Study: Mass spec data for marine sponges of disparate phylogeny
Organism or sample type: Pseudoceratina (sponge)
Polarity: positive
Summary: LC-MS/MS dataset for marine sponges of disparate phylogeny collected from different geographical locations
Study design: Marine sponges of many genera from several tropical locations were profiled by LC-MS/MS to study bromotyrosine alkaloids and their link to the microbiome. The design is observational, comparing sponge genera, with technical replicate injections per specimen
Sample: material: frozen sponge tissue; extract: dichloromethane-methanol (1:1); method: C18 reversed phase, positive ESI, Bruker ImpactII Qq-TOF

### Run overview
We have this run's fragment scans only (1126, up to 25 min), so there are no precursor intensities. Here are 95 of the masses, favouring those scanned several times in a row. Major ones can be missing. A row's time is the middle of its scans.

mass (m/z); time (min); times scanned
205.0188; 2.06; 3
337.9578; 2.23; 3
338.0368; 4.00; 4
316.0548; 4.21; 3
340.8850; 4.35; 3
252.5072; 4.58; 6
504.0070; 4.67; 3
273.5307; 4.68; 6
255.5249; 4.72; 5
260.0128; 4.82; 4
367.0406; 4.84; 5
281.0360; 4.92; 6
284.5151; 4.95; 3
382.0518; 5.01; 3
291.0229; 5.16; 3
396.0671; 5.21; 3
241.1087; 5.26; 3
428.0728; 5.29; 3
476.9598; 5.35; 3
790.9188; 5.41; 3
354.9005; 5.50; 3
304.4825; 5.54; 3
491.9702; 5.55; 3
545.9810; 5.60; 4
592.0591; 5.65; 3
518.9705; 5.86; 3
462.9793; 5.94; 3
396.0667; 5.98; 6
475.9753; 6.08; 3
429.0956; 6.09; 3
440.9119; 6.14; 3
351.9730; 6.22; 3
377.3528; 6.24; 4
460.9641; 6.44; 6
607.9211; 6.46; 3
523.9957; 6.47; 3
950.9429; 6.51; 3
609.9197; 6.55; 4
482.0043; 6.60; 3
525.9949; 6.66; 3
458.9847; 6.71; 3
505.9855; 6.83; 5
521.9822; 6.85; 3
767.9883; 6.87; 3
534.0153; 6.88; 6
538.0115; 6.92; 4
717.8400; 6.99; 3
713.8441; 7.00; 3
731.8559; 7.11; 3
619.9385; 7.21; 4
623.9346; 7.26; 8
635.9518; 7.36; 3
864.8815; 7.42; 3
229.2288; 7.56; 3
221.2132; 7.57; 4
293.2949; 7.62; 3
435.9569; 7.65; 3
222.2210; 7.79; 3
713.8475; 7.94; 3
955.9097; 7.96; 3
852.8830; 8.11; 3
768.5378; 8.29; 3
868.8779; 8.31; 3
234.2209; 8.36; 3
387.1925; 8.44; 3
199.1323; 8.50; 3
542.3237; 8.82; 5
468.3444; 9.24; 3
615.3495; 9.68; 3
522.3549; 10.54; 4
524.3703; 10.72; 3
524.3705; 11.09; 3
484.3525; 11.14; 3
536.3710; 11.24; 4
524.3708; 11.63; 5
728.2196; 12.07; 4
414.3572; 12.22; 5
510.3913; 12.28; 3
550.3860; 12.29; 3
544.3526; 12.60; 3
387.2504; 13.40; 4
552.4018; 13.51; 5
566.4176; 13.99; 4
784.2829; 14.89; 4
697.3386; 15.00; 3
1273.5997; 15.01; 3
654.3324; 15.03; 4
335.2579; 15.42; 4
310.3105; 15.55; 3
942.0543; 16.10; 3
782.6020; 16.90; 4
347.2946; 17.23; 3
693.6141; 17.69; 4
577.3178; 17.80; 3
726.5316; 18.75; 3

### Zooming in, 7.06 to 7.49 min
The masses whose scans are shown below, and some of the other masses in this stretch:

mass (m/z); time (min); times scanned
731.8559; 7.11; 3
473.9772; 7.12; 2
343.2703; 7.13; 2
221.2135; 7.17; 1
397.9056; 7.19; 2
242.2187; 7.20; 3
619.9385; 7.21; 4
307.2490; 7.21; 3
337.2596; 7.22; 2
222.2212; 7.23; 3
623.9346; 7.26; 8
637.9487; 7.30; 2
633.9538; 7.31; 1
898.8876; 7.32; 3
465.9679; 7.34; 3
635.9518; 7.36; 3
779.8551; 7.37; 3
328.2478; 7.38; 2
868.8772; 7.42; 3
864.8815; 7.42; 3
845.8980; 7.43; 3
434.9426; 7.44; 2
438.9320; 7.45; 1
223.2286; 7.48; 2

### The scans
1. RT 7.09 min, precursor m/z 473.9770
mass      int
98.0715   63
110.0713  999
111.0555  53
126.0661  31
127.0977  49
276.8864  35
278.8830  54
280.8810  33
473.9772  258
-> Likely formula C15H17Br2N5O3 ([M+H]+, ion C15H18Br2N5O3+). Confidence 0.71.
Fragment ions:
  473.9772 C15H18Br2N5O3+ precursor
  127.0977 C5H11N4+
  111.0555 C5H7N2O+
  110.0713 C5H8N3+
  98.0715 C4H8N3+

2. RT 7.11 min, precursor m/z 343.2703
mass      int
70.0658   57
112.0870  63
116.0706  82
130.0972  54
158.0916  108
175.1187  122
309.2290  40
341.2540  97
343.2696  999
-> Likely formula C17H34N4O3 ([M+H]+, ion C17H35N4O3+). Confidence 0.99.
Fragment ions:
  343.2696 C17H35N4O3+ precursor
  309.2290 C16H29N4O2+
  175.1187 C6H15N4O2+ (C11H20O lost)
  158.0916 C6H12N3O2+ (C11H23NO lost)
  130.0972 C5H12N3O+
  116.0706 C5H10NO2+
  112.0870 C5H10N3+
  70.0658 C4H8N+

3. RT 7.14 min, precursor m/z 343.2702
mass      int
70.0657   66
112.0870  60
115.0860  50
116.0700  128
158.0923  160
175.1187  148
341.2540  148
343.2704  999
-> Likely formula C17H34N4O3 ([M+H]+, ion C17H35N4O3+). Confidence 0.99.
Fragment ions:
  343.2704 C17H35N4O3+ precursor
  175.1187 C6H15N4O2+ (C11H20O lost)
  158.0923 C6H12N3O2+ (C11H23NO lost)
  116.0700 C5H10NO2+
  115.0860 C5H11N2O+
  112.0870 C5H10N3+
  70.0657 C4H8N+

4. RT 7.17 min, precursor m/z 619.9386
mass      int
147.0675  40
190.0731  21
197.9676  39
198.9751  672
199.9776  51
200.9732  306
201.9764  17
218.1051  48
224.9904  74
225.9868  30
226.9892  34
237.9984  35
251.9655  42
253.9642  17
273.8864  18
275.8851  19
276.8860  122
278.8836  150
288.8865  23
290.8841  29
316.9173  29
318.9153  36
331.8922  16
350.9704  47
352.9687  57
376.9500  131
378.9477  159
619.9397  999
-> Likely formula C21H24Br3N3O4 ([M+H]+, ion C21H25Br3N3O4+). Confidence 0.97. Likely class: Phenol ethers.
Chance of each structure for C21H24Br3N3O4 [M+H]+:
  COc1ccc(CC(=NO)C(=O)NCCc2cc(Br)c(OCCCN)c(Br)c2)cc1Br: 0.47
  COc1ccc(CC(=NO)C(=O)NCCCOc2c(Br)cc(CCN)cc2Br)cc1Br: 0.18
  other: 0.35
Fragment ions:
  619.9397 C21H25Br3N3O4+ precursor
  376.9500 C12H15Br2N2O2+
  350.9704 C11H17Br2N2O+
  251.9655 C10H7BrNO2+
  225.9868 C9H9BrNO+
  224.9904 C10H10BrO+
  198.9751 C8H8BrO+

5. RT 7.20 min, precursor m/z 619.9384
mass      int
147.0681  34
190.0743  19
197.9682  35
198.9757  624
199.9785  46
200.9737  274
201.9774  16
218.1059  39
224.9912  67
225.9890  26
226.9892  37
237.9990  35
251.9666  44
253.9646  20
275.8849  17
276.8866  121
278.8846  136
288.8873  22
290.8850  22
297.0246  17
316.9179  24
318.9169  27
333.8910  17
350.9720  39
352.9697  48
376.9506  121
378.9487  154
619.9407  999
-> Likely formula C21H24Br3N3O4 ([M+H]+, ion C21H25Br3N3O4+). Confidence 0.97. Likely class: Phenol ethers.
Chance of each structure for C21H24Br3N3O4 [M+H]+:
  COc1ccc(CC(=NO)C(=O)NCCc2cc(Br)c(OCCCN)c(Br)c2)cc1Br: 0.47
  COc1ccc(CC(=NO)C(=O)NCCCOc2c(Br)cc(CCN)cc2Br)cc1Br: 0.18
  other: 0.35
Fragment ions:
  619.9407 C21H25Br3N3O4+ precursor
  224.9912 C10H10BrO+
  198.9757 C8H8BrO+

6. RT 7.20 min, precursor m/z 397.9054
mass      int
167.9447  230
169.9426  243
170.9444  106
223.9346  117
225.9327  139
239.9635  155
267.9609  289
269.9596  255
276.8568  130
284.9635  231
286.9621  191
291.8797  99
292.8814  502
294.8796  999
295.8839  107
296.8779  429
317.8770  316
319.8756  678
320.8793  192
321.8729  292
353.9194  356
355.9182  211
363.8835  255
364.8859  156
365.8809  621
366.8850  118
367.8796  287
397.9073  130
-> Likely inorganic or metal-containing ion. Confidence 0.80.

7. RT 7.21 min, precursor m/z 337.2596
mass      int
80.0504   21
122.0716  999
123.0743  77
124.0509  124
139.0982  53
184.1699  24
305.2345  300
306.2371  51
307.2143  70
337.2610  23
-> Best ion formula, uncertain: C18H33N4O2+. Confidence 0.59.
Fragment ions:
  337.2610 C18H33N4O2+ precursor
  139.0982 C6H11N4+ (C12H22O2 lost)
  124.0509 C5H6N3O+
  122.0716 C6H8N3+

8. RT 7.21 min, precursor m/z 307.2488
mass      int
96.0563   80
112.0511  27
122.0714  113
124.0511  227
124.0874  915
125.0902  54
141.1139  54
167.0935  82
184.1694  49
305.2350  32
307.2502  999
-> Best ion formula, uncertain: C17H31N4O+. Confidence 0.53.
Fragment ions:
  307.2502 C17H31N4O+ precursor
  184.1694 C11H22NO+ (C6H9N3 lost)
  167.0935 C7H11N4O+ (C10H20 lost)
  141.1139 C6H13N4+ (C11H18O lost)
  124.0874 C6H10N3+ (C11H21NO lost)
  124.0511 C5H6N3O+ (C12H25N lost)
  122.0714 C6H8N3+ (C11H23NO lost)
  96.0563 C4H6N3+

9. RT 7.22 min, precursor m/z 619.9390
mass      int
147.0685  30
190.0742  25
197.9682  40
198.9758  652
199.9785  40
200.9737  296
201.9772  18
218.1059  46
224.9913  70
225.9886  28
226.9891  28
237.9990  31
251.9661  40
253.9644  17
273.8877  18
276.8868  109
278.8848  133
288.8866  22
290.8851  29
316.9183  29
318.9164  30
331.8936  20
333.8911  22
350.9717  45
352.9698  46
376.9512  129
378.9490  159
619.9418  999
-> Likely formula C21H24Br3N3O4 ([M+H]+, ion C21H25Br3N3O4+). Confidence 0.97. Likely class: Phenol ethers.
Chance of each structure for C21H24Br3N3O4 [M+H]+:
  COc1ccc(CC(=NO)C(=O)NCCc2cc(Br)c(OCCCN)c(Br)c2)cc1Br: 0.47
  COc1ccc(CC(=NO)C(=O)NCCCOc2c(Br)cc(CCN)cc2Br)cc1Br: 0.18
  other: 0.35
Fragment ions:
  619.9418 C21H25Br3N3O4+ precursor
  251.9661 C10H7BrNO2+
  224.9913 C10H10BrO+
  198.9758 C8H8BrO+

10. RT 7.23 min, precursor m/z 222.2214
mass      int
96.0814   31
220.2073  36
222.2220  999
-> Ion formula C15H28N+; adduct and structure open. A better scan would help confirm this.

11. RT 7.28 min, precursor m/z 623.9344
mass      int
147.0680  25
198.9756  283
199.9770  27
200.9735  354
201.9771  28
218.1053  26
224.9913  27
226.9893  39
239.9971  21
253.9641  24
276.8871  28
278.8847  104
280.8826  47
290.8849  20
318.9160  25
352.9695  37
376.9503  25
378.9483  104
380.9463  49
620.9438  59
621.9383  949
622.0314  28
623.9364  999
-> Likely inorganic or metal-containing ion. Confidence 0.80.

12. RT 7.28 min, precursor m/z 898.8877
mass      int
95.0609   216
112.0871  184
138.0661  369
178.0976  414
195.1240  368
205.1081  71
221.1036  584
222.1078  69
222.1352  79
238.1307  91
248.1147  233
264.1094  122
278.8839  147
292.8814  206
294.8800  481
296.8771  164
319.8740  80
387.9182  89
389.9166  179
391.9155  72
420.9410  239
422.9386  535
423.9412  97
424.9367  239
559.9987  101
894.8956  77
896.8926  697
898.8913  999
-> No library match. No confident formula. Low-mass fragments fit 138.0661 C6H8N3O+, 112.0871 C5H10N3+.

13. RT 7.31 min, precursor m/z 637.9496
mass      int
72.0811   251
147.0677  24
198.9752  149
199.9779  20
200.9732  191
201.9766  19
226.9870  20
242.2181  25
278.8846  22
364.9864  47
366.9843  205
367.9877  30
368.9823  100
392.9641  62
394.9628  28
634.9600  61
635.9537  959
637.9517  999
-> Likely inorganic or metal-containing ion. Confidence 0.80.

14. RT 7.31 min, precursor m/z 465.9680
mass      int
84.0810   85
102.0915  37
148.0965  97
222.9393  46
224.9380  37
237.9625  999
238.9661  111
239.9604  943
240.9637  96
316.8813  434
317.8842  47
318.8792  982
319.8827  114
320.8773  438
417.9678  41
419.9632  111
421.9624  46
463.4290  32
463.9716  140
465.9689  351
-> Likely inorganic or metal-containing ion. Confidence 0.80.

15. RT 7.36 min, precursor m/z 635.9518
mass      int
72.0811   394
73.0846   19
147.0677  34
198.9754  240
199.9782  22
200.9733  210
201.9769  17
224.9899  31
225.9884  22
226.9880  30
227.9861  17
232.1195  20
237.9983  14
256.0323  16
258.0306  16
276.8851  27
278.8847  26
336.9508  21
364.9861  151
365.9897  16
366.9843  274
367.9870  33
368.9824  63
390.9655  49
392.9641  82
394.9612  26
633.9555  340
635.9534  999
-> Likely inorganic or metal-containing ion. Confidence 0.80.

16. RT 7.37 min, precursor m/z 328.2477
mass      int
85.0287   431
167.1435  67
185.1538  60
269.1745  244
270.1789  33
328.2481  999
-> Ion formula C18H34NO4+; adduct and structure open. Confidence 1.00. Likely class: Fatty Acyls.
Fragment ions:
  328.2481 C18H34NO4+ precursor
  269.1745 C15H25O4+ (C3H9N lost)
  185.1538 C11H21O2+ (C7H13NO2 lost)
  167.1435 C11H19O+ (C7H15NO3 lost)
  85.0287 C4H5O2+

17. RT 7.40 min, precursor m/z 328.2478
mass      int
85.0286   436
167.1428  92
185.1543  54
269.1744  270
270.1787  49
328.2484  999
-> Ion formula C18H34NO4+; adduct and structure open. Confidence 1.00.
Fragment ions:
  328.2484 C18H34NO4+ precursor
  269.1744 C15H25O4+ (C3H9N lost)
  185.1543 C11H21O2+ (C7H13NO2 lost)
  167.1428 C11H19O+ (C7H15NO3 lost)
  85.0286 C4H5O2+

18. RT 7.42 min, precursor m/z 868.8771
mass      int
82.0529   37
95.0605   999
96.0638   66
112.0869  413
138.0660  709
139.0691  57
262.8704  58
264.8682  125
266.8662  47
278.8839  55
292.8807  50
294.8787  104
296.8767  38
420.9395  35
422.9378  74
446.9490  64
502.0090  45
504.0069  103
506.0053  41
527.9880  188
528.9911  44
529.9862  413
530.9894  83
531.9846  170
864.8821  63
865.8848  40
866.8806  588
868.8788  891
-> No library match. No confident formula. Low-mass fragments fit 138.0660 C6H8N3O+, 112.0869 C5H10N3+, 95.0605 C5H7N2+.

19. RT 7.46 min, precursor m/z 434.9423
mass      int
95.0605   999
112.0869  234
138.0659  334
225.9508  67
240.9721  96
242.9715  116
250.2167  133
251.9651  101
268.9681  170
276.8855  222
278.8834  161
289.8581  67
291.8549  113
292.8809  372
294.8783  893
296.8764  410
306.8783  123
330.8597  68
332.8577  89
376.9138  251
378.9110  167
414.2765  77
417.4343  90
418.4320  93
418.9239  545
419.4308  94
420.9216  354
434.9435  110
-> Likely inorganic or metal-containing ion. Confidence 0.80.

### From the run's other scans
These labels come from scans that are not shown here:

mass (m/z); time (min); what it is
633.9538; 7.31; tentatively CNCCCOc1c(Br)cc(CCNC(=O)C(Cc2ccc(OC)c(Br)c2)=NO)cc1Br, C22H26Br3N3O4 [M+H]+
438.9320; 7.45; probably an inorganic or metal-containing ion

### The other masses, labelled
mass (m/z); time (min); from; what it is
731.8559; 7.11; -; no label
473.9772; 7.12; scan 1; probably C15H17Br2N5O3 [M+H]+
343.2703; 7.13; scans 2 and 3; probably C17H34N4O3 [M+H]+
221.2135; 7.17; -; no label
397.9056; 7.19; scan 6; probably an inorganic or metal-containing ion
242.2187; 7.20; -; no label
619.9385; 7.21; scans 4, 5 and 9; probably C21H24Br3N3O4 [M+H]+
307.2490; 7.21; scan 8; tentatively C17H31N4O+
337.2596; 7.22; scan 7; tentatively C18H33N4O2+
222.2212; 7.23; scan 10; probably C15H28N+
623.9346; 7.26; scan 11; probably an inorganic or metal-containing ion
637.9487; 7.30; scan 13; probably an inorganic or metal-containing ion
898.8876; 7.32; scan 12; no label
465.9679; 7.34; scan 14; probably an inorganic or metal-containing ion
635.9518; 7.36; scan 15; probably an inorganic or metal-containing ion
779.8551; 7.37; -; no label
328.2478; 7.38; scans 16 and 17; C18H34NO4+
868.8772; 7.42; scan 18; no label
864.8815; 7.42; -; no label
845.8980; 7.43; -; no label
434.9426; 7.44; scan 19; probably an inorganic or metal-containing ion
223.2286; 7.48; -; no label